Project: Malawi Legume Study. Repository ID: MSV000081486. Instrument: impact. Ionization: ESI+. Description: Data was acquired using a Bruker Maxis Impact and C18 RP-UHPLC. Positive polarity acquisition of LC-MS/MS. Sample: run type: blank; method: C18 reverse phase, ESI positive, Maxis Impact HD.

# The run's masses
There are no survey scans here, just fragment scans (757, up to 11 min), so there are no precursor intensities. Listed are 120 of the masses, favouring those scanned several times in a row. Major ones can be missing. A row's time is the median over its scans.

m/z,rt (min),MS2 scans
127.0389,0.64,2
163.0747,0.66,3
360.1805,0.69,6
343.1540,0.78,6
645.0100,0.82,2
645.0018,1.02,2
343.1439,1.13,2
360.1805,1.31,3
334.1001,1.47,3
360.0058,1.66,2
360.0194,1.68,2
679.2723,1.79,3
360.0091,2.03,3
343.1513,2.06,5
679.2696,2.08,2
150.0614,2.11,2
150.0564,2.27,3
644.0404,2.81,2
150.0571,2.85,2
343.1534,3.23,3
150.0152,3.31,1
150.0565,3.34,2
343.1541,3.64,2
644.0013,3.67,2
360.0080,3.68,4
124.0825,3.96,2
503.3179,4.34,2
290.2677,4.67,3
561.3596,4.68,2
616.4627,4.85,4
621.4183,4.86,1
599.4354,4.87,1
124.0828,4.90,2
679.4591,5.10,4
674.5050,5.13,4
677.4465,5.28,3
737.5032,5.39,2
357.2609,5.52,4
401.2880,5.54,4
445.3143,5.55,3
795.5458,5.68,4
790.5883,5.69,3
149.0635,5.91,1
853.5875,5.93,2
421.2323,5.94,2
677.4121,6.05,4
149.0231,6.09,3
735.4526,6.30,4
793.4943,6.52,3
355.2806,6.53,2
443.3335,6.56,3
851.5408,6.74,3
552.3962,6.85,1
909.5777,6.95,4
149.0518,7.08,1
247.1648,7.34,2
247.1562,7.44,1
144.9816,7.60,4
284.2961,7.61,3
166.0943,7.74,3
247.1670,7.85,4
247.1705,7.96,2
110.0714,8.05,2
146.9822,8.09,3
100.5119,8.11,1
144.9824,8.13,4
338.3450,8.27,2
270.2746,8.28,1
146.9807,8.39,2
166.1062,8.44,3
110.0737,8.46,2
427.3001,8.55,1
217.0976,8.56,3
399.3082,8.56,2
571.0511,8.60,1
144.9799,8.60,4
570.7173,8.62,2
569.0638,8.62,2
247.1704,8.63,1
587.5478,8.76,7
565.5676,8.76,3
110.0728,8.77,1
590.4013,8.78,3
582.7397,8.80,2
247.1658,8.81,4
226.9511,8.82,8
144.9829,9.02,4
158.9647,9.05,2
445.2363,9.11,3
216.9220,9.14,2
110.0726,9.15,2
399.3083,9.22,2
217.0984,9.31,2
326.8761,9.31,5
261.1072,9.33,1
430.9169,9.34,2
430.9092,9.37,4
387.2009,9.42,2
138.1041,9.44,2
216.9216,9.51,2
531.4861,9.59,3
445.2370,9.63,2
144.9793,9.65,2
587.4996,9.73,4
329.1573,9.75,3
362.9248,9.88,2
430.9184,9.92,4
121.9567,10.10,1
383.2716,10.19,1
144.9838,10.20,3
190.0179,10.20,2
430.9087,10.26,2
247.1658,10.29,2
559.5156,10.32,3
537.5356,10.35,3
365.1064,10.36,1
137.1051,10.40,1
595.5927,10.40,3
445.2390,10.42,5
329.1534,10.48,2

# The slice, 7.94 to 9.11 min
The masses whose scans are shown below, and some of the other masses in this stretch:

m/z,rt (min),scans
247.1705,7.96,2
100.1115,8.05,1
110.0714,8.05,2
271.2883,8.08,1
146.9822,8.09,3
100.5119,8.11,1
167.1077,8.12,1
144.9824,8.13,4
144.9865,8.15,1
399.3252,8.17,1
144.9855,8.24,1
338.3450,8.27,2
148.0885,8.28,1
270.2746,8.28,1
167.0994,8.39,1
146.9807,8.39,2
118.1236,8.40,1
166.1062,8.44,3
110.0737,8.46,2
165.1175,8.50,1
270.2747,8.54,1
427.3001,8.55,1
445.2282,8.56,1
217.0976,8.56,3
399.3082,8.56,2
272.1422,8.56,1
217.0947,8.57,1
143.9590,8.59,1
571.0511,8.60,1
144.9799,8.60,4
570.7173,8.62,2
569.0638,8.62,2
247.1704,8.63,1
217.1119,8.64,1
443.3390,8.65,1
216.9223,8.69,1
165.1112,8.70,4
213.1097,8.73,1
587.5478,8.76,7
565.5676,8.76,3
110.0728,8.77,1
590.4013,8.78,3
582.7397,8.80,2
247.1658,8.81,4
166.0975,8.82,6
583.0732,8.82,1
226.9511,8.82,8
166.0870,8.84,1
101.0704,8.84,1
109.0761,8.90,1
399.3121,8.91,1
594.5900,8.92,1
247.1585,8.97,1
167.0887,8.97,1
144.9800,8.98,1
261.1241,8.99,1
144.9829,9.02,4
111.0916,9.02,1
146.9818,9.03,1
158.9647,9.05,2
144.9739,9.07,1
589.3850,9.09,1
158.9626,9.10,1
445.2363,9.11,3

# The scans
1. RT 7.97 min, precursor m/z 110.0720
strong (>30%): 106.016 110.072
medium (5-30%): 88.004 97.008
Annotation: The ion is C5H8N3+.

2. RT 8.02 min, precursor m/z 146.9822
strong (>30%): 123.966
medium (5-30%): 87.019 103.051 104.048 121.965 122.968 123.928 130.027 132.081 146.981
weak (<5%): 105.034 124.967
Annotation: Likely inorganic or metal-containing ion.

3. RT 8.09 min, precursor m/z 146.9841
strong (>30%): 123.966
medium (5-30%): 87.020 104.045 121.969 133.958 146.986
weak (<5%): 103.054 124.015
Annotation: Likely inorganic or metal-containing ion.

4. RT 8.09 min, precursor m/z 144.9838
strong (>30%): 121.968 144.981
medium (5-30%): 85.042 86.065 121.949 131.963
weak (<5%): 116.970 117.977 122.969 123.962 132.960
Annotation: Ion formula probably C5H2N2NaS+. A better scan would help confirm this. Much of the strong signal is not assigned to this ion.

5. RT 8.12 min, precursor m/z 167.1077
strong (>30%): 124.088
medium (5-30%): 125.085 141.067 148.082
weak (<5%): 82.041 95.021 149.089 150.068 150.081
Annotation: Formula candidates: C10H15O2+ 0.41.

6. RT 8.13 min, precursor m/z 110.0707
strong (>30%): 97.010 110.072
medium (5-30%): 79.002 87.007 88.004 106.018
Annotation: Likely formula C5H7N3 ([M+H]+, ion C5H8N3+).

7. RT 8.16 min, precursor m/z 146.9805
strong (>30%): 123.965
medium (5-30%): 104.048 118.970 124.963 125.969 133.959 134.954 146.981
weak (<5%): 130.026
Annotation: Likely inorganic or metal-containing ion.

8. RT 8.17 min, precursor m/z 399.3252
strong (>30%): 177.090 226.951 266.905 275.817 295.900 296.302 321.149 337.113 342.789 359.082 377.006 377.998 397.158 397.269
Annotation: Ion formula probably C27H43O2+. A better scan would help confirm this.

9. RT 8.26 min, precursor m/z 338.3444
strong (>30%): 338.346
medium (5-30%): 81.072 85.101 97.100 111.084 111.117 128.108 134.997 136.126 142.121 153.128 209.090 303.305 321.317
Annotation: Ion formula probably C22H44NO+.

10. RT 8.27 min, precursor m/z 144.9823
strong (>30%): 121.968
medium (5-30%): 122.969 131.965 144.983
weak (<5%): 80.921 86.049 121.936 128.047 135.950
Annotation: Likely inorganic or metal-containing ion.

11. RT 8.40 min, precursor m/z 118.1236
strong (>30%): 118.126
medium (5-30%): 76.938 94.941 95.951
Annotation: Ion formula probably C6H16NO+. A better scan would help confirm this.

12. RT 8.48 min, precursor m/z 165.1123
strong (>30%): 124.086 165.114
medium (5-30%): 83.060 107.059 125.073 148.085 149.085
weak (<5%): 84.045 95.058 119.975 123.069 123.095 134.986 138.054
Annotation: Ion formula probably C8H13N4+. A better scan would help confirm this.
Peak formulas, by exact mass: 165.114: C8H13N4+ (precursor) | 124.086: C6H10N3+ (loss of C2H3N) | 107.059: C6H7N2+ (loss of C2H6N2) | 83.060: C4H7N2+ (loss of C4H6N2)

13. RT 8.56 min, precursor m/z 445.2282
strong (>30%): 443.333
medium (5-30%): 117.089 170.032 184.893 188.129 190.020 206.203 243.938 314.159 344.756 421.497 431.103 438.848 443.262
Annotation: No confident match or formula.

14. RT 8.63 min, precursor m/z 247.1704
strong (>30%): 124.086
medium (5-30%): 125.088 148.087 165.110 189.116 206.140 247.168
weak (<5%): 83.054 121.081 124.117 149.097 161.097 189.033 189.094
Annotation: Ion formula probably C16H23O2+. A better scan would help confirm this. Much of the strong signal is not assigned to this ion.

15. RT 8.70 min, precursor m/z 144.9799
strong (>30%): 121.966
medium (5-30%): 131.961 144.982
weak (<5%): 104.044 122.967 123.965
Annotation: Likely inorganic or metal-containing ion.

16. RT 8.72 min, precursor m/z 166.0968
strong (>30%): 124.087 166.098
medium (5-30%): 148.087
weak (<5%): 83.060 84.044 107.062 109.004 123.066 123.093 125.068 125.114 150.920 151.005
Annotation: Likely formula C8H11N3O ([M+H]+, ion C8H12N3O+). A better scan would help confirm this.
Peak formulas, by exact mass: 166.098: C8H12N3O+ (precursor) | 148.087: C8H10N3+ (loss of H2O) | 124.087: C6H10N3+ (loss of C2H2O) | 84.044: C4H6NO+ (loss of C4H6N2)
Structure candidates for C8H11N3O [M+H]+, most likely first: 0.05 CC(=O)Nc1cnc(C)nc1C (in silico) | 0.05 N-(2,5-dimethylpyrimidin-4-yl)acetamide, CC(=O)Nc1nc(C)ncc1C (in silico) | 0.04 N-(4,6-dimethylpyrimidin-2-yl)acetamide, CC(=O)Nc1nc(C)cc(C)n1 | 0.04 1-(4,6-dimethyl-1,3,5-triazin-2-yl)propan-2-one, CC(=O)Cc1nc(C)nc(C)n1 | 0.82 not listed

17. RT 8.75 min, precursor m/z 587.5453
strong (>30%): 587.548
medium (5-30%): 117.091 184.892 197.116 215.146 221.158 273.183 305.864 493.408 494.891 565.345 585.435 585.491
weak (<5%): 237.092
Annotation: Ion formula probably C36H72N2NaO2+. Another ion of the same compound would help confirm this.

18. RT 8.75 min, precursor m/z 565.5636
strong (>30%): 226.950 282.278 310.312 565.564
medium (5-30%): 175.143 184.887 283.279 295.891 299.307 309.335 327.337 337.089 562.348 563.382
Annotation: Ion formula probably C36H73N2O2+. A better scan would help confirm this.
Peak formulas, by exact mass: 565.564: C36H73N2O2+ (precursor) | 327.337: C20H43N2O+ | 310.312: C20H40NO+ | 299.307: C18H39N2O+ | 282.278: C18H36NO+ | 175.143: C8H19N2O2+
Structure candidates for C36H72N2O2 [M+H]+, most likely first: 0.25 N-[2-(hexadecanoylamino)ethyl]octadecanamide, CCCCCCCCCCCCCCCCCC(=O)NCCNC(=O)CCCCCCCCCCCCCCC | 0.12 N-[4-(hexadecanoylamino)butyl]hexadecanamide, CCCCCCCCCCCCCCCC(=O)NCCCCNC(=O)CCCCCCCCCCCCCCC | 0.63 not listed

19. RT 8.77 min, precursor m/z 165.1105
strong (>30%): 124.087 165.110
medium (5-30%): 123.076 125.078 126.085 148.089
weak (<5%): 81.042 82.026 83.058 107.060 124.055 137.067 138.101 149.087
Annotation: Ion formula probably C6H14N4Na+. The call may need more than this one scan.
Peak formulas, by exact mass: 165.110: C6H14N4Na+ (precursor) | 124.087: C6H10N3+

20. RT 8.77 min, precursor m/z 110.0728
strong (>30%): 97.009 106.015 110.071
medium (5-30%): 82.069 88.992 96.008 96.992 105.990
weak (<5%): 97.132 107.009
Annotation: Likely formula C5H7N3 ([M+H]+, ion C5H8N3+).

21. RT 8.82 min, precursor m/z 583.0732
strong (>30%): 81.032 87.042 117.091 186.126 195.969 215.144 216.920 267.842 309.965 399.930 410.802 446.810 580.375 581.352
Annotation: Likely inorganic or metal-containing ion. A better scan would help confirm this.

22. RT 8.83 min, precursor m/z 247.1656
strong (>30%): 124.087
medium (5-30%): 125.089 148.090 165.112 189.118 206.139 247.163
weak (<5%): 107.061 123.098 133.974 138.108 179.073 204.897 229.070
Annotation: Ion formula probably C12H19N6+. A better scan would help confirm this.
Peak formulas, by exact mass: 206.139: C10H16N5+ (loss of C2H3N) | 165.112: C8H13N4+ (loss of C4H6N2) | 124.087: C6H10N3+

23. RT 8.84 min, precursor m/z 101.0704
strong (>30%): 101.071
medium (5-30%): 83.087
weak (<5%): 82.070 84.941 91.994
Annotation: Ion formula probably C4H9N2O+. A better scan would help confirm this.

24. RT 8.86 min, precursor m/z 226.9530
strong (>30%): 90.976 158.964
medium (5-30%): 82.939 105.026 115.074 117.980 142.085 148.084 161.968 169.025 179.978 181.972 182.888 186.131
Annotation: Likely salt cluster ion.

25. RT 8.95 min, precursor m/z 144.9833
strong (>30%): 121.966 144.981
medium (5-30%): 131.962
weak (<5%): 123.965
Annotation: Ion formula probably C5H2N2NaS+. The call may need more than this one scan. Much of the strong signal is not assigned to this ion.

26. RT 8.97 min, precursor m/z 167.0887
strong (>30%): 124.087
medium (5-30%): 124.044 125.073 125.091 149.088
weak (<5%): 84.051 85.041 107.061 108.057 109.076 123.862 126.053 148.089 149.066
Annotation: Ion formula probably C9H12NO2+. What was isolated is the M+1 isotope of that ion.

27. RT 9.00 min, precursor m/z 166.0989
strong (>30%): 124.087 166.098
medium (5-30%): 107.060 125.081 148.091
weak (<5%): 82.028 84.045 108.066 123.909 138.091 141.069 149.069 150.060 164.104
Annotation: Ion formula probably C8H12N3O+. A better scan would help confirm this.
Peak formulas, by exact mass: 166.098: C8H12N3O+ (precursor) | 124.087: C6H10N3+ (loss of C2H2O) | 107.060: C6H7N2+ (loss of C2H5NO) | 84.045: C4H6NO+ (loss of C4H6N2)

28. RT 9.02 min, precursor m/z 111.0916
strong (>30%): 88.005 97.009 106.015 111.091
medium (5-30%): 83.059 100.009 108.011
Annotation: Ion formula probably C6H11N2+. A better scan would help confirm this.

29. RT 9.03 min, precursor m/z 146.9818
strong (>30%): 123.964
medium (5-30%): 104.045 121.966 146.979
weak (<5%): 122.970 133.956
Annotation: Likely inorganic or metal-containing ion.

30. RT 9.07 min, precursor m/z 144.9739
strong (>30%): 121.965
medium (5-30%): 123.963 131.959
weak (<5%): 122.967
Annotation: Likely inorganic or metal-containing ion.

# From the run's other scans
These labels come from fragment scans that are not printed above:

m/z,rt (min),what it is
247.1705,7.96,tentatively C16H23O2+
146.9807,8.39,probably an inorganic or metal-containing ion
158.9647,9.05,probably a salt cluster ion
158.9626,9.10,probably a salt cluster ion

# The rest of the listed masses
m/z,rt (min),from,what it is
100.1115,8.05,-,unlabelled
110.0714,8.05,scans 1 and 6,probably C5H7N3 [M+H]+
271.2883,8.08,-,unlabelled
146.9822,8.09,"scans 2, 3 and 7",probably an inorganic or metal-containing ion
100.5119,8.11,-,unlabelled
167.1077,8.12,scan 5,unlabelled
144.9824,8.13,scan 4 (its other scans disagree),tentatively C5H2N2NaS+ (the spectrum may be mixed)
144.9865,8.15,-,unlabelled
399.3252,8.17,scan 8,tentatively C27H43O2+
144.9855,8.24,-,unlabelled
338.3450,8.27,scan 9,tentatively C22H44NO+
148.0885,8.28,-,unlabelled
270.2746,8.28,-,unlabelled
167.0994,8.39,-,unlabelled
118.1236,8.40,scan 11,tentatively C6H16NO+
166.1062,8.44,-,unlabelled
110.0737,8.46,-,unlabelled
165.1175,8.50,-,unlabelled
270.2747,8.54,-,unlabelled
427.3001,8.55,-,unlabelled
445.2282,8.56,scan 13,unlabelled
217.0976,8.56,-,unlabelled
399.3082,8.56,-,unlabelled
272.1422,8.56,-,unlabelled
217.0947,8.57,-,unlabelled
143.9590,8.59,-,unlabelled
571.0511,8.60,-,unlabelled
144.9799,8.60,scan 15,probably an inorganic or metal-containing ion
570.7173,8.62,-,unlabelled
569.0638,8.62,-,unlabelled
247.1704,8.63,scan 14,tentatively C16H23O2+ (the spectrum may be mixed)
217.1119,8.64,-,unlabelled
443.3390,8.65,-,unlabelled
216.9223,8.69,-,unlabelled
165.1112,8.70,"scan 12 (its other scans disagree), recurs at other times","tentatively C8H13N4+ (perhaps background, or a peak's tail)"
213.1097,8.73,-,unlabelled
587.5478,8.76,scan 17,tentatively C36H72N2NaO2+
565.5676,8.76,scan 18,tentatively C36H73N2O2+
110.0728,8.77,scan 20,probably C5H7N3 [M+H]+
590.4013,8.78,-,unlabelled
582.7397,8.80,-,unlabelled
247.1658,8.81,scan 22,tentatively C12H19N6+
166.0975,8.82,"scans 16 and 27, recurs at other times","probably C8H11N3O [M+H]+ (perhaps background, or a peak's tail)"
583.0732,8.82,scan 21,probably an inorganic or metal-containing ion
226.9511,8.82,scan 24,probably a salt cluster ion
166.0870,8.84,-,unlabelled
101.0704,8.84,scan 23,tentatively C4H9N2O+
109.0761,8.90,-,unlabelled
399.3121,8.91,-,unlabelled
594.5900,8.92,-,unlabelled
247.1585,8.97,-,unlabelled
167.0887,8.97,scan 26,perhaps an isotope peak of C9H12NO2+
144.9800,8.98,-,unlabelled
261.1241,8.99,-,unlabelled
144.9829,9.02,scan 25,tentatively C5H2N2NaS+ (the spectrum may be mixed)
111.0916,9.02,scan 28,tentatively C6H11N2+
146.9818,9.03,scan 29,probably an inorganic or metal-containing ion
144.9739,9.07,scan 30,probably an inorganic or metal-containing ion
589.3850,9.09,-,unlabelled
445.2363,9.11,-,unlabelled